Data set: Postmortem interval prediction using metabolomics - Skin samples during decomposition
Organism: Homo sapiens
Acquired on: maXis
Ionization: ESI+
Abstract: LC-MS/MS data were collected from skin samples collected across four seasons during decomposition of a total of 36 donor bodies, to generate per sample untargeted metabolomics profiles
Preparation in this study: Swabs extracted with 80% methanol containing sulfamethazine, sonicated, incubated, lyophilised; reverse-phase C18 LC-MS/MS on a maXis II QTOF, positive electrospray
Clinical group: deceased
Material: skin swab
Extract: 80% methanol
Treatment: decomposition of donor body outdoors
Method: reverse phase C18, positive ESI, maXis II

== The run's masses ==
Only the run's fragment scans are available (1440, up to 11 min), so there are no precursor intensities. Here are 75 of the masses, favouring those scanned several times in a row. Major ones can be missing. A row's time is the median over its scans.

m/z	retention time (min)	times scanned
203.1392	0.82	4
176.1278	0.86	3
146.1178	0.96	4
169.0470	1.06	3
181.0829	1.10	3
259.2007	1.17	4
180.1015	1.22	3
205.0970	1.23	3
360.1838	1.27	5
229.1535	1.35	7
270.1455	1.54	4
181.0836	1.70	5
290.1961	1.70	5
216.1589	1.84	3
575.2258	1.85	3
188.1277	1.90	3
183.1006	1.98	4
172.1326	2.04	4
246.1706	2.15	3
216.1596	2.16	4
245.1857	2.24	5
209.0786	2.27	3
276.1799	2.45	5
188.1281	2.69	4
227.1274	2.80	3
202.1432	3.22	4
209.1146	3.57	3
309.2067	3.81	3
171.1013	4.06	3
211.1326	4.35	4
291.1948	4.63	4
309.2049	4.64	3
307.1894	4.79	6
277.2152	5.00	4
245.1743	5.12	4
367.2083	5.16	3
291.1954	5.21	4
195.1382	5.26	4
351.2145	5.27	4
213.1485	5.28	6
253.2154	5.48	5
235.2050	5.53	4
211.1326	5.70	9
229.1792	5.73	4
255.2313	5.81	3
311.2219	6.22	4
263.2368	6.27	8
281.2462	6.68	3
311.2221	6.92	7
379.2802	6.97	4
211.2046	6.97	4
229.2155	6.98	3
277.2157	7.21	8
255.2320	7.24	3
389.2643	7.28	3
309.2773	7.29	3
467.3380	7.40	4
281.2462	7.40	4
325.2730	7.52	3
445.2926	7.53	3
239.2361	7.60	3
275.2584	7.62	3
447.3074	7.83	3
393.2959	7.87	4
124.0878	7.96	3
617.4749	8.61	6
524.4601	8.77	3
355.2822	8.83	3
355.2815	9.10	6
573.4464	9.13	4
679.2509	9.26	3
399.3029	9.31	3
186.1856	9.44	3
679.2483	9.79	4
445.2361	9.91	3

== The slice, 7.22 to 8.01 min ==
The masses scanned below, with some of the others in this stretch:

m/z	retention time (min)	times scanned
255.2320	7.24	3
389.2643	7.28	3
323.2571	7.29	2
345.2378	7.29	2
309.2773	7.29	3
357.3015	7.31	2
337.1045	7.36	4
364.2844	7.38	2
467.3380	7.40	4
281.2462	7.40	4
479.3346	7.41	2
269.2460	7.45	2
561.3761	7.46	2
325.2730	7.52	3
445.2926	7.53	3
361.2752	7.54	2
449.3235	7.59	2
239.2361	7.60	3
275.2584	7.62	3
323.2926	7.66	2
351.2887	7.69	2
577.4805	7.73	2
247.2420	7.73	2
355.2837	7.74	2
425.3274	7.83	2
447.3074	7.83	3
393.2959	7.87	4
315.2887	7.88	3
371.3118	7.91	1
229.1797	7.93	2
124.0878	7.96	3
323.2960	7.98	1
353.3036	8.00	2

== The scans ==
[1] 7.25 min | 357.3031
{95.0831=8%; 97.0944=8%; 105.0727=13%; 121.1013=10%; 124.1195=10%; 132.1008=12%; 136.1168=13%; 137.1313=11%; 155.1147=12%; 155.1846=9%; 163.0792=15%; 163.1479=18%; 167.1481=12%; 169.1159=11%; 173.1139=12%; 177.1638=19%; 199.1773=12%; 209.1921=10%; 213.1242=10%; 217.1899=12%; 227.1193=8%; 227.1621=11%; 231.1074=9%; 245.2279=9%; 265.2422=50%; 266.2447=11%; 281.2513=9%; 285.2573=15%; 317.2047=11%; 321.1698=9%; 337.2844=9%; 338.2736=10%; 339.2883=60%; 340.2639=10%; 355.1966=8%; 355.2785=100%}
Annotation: Composition C21H41O4+; not identified further. This scan alone may not settle the call. Some main peaks are unassigned, so the spectrum may be mixed.

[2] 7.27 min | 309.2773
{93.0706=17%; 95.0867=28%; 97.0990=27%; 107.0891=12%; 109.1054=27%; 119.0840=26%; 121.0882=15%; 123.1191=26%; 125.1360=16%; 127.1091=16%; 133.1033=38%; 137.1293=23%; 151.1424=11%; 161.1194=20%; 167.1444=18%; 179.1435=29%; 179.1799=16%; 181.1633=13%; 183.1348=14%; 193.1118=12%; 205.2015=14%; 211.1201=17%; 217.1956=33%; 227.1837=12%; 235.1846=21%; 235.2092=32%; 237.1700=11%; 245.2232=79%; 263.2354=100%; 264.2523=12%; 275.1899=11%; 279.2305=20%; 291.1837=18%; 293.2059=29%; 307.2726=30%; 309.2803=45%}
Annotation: Composition C20H37O2+; not identified further. Some main peaks are unassigned, so the spectrum may be mixed.

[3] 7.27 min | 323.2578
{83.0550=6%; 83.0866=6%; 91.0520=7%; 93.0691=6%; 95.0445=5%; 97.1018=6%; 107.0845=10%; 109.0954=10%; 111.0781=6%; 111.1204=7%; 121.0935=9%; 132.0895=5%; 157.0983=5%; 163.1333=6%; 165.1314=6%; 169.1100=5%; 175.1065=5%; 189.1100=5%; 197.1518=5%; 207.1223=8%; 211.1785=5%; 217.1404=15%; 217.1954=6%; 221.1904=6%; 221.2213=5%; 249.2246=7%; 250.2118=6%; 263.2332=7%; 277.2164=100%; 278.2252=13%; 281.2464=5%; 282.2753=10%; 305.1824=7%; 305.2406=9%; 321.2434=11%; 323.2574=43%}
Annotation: Tentative composition C20H35O3+.
Peaks:
  83.0866: C6H11+
  93.0691: C7H9+
  97.1018: C7H13+
  107.0845: C8H11+
  163.1333: C8H19O3+
  197.1518: C12H21O2+
  217.1954: C16H25+
  221.1904: C15H25O+
  277.2164: C18H29O2+ (C2H6O lost)
  281.2464: C18H33O2+ (C2H2O lost)
  323.2574: precursor

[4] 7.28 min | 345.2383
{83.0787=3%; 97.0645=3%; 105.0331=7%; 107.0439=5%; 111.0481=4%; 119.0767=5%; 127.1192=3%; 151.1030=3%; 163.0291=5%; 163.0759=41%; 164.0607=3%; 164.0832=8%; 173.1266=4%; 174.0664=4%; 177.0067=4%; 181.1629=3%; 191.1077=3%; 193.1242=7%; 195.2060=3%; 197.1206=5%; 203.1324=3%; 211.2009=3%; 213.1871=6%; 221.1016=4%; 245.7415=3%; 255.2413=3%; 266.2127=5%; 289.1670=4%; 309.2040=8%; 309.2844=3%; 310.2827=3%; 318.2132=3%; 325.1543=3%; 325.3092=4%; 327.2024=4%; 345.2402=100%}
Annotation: Ion C20H34NaO3+, likely [M+Na]+ of C20H34O3; structure open. Another ion of the same compound would help confirm this.
Peaks:
  97.0645: C6H9O+
  105.0331: C7H5O+
  163.0759: C10H11O2+
  191.1077: C12H15O2+
  193.1242: C12H17O2+
  213.1871: C13H25O2+
  345.2402: precursor

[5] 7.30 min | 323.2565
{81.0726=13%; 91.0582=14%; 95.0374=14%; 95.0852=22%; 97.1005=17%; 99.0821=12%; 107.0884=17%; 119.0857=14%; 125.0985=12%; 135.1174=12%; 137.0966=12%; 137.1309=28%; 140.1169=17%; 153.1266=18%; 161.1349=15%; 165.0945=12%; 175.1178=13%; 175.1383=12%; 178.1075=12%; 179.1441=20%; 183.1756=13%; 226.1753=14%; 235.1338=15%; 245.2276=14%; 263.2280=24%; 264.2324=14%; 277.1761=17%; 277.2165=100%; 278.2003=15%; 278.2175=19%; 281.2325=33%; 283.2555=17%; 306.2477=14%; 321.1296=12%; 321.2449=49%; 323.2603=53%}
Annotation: Appears at about the same time as scan 4, and the two masses fit one molecule, C20H34O3, as [M+Na]+ there and [M+H]+ here. So this ion is probably C20H35O3+.

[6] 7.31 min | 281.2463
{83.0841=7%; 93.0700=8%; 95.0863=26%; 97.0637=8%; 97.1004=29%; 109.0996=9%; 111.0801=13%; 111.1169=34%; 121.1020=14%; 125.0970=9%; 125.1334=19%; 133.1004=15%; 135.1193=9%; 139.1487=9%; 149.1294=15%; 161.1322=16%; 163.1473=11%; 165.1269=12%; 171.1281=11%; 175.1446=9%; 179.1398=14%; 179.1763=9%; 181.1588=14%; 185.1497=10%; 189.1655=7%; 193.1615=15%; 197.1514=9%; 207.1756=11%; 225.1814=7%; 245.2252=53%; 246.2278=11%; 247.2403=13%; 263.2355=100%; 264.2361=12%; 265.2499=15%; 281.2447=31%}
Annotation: Composition C18H33O2+; not identified further. Likely class: Fatty Acyls.
Peaks:
  83.0841: C6H11+
  93.0700: C7H9+
  95.0863: C7H11+
  97.0637: C6H9O+
  97.1004: C7H13+
  109.0996: C8H13+
  111.0801: C7H11O+
  111.1169: C8H15+
  121.1020: C9H13+
  125.0970: C8H13O+
  125.1334: C9H17+
  133.1004: C10H13+
  139.1487: C10H19+
  163.1473: C12H19+
  165.1269: C11H17O+
  181.1588: C12H21O+
  207.1756: C14H23O+ (C4H10O lost)
  245.2252: C18H29+ (2 H2O lost)
  263.2355: C18H31O+ (H2O lost)
  281.2447: precursor

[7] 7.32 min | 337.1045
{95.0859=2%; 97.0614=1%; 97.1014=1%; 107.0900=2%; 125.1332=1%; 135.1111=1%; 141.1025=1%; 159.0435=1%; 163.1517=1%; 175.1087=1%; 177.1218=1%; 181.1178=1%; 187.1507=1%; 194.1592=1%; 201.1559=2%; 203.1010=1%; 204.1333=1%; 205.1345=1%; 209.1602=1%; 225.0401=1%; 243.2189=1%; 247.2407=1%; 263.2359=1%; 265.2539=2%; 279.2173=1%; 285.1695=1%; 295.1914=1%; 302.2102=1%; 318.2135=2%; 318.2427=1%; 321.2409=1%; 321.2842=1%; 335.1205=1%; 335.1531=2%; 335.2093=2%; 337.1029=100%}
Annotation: Tentative composition C18H18NaO5+. Another ion of the same compound would help confirm this.

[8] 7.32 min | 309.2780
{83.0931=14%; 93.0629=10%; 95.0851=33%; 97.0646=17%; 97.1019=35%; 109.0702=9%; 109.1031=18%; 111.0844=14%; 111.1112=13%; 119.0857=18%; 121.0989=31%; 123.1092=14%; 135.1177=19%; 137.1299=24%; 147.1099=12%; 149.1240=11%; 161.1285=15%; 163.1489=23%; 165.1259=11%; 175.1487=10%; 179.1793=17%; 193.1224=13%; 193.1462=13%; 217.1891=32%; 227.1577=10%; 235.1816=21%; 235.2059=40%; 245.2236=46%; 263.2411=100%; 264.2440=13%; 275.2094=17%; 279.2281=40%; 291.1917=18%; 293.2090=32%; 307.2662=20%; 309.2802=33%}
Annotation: Tentative composition C20H37O2+. Some main peaks are unassigned, so the spectrum may be mixed.

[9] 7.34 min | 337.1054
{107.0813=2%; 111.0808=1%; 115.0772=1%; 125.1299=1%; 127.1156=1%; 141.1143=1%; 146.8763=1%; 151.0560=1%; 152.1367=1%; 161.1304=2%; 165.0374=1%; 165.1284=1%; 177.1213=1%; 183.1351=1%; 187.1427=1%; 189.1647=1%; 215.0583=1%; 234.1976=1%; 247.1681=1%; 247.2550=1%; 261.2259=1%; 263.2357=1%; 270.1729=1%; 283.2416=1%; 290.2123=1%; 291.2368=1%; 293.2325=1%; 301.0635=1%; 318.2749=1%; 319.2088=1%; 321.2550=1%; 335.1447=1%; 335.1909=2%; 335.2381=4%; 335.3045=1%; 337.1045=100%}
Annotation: Tentative composition C18H18NaO5+. Another ion of the same compound would help confirm this.

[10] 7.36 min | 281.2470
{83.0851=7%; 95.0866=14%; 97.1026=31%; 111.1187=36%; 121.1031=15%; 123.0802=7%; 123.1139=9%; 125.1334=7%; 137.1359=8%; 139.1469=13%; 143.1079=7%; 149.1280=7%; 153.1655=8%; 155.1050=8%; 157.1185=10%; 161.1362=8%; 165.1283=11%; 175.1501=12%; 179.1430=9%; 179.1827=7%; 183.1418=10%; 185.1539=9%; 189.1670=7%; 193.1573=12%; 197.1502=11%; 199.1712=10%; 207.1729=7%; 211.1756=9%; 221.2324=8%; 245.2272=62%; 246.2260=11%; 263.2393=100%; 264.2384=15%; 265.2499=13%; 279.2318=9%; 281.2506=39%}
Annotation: Composition C18H33O2+; not identified further. Likely class: Fatty Acyls.
Peaks:
  83.0851: C6H11+
  95.0866: C7H11+
  97.1026: C7H13+
  123.0802: C8H11O+
  125.1334: C9H17+
  139.1469: C10H19+
  143.1079: C8H15O2+
  153.1655: C11H21+
  155.1050: C9H15O2+
  165.1283: C11H17O+
  179.1430: C12H19O+
  185.1539: C11H21O2+ (C7H12 lost)
  193.1573: C13H21O+ (C5H12O lost)
  199.1712: C12H23O2+ (C6H10 lost)
  207.1729: C14H23O+ (C4H10O lost)
  245.2272: C18H29+ (2 H2O lost)
  263.2393: C18H31O+ (H2O lost)
  281.2506: precursor

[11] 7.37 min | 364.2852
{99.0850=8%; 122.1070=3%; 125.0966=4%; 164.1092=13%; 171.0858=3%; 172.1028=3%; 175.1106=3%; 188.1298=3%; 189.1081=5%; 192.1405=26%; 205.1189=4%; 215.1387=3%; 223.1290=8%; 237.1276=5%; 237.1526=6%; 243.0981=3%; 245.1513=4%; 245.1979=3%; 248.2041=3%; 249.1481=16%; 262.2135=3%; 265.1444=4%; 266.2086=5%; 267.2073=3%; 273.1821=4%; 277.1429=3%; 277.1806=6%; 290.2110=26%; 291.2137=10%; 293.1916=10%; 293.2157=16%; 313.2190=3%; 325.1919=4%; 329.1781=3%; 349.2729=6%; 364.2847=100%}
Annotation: Candidate ion formulas, none certain: C22H38NO3+, score 0.56. Top candidate: [M+H]+ of C22H37NO3. Assuming C22H38NO3+: peaks explained: 290.2110 C18H28NO2+, 277.1806 C17H25O3+, 249.1481 C15H21O3+, 192.1405 C12H18NO+, 188.1298 C9H18NO3+, 175.1106 C12H15O+, 125.0966 C8H13O+.

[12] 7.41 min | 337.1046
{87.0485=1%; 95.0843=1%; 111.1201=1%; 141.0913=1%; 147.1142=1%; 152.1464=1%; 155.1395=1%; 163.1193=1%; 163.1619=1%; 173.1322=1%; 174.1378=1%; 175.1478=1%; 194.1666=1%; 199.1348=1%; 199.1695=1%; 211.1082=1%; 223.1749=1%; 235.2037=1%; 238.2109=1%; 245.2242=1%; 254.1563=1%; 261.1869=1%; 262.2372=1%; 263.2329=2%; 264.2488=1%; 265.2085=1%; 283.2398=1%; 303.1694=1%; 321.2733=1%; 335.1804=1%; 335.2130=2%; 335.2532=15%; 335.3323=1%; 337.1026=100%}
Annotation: Composition C18H18NaO5+; not identified further. Another ion of the same compound would help confirm this.

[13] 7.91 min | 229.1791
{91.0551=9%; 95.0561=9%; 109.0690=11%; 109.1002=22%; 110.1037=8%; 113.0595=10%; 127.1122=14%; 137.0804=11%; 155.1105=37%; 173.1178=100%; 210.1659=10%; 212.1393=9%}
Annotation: Ion C13H25O3+, likely [M+H]+ of C13H24O3; structure open.
Possible structures for C13H24O3 [M+H]+ (probability):
  butyl 8-oxononanoate, CCCCOC(=O)CCCCCCC(C)=O: 0.07
  butyl 3-oxononanoate, CCCCCCC(=O)CC(=O)OCCCC: 0.03
  not listed: 0.90
Peaks:
  91.0551: C7H7+
  109.1002: C8H13+
  113.0595: C6H9O2+
  127.1122: C8H15O+
  173.1178: C9H17O3+ (C4H8 lost)

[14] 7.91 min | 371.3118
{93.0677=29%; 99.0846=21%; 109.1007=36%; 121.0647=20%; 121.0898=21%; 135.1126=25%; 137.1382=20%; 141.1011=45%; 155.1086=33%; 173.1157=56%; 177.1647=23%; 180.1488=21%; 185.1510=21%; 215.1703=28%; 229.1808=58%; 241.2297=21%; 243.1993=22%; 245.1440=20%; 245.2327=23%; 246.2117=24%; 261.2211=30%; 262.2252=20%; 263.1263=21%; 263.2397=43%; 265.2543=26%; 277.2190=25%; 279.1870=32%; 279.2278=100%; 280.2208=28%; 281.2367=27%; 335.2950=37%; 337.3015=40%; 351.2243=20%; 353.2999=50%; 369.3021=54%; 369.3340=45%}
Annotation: Neutral losses: H2O to 353.2999.

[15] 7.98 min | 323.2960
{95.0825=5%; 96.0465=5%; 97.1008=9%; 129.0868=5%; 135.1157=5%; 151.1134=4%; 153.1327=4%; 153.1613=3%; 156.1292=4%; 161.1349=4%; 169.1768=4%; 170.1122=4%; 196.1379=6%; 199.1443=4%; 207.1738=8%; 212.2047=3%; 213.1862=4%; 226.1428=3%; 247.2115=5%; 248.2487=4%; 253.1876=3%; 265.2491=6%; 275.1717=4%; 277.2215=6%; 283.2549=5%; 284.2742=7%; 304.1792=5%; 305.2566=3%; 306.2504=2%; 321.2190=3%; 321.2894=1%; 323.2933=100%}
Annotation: Candidate ion formulas, none certain: C21H39O2+, score 0.20. Small ions: 151.1134 C10H15O+, 97.1008 C7H13+.

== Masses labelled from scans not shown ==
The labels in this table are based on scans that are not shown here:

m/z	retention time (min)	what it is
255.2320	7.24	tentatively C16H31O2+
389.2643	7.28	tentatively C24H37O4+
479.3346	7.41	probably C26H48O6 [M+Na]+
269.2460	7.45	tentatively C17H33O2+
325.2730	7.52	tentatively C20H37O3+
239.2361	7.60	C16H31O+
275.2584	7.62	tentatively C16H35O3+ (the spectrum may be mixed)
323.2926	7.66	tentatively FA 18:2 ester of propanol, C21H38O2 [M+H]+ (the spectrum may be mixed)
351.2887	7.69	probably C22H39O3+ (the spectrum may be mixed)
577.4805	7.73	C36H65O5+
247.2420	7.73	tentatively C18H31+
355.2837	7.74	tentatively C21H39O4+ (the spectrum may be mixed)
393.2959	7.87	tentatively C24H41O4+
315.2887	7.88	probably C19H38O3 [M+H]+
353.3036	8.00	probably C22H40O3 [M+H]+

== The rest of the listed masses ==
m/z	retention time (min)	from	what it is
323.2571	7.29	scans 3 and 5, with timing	probably [M+H]+ of the molecule that gives 345.2378 (C20H34O3)
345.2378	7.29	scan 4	probably C20H34O3 [M+Na]+
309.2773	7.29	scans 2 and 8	probably C20H37O2+ (the spectrum may be mixed)
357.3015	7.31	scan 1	probably C21H41O4+ (the spectrum may be mixed)
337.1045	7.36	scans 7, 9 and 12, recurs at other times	tentatively C18H18NaO5+ (perhaps background, or a peak's tail)
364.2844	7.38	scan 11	unassigned
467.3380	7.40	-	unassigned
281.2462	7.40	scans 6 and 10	C18H33O2+
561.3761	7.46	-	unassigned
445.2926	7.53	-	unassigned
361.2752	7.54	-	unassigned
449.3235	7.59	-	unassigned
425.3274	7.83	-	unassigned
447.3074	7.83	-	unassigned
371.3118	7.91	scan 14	unassigned
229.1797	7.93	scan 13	probably C13H24O3 [M+H]+
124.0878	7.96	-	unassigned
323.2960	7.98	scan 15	unassigned

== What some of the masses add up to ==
- At 7.29 min, 2 masses probably come from one molecule, C20H34O3: 345.2378 [M+Na]+ and 323.2571 [M+H]+.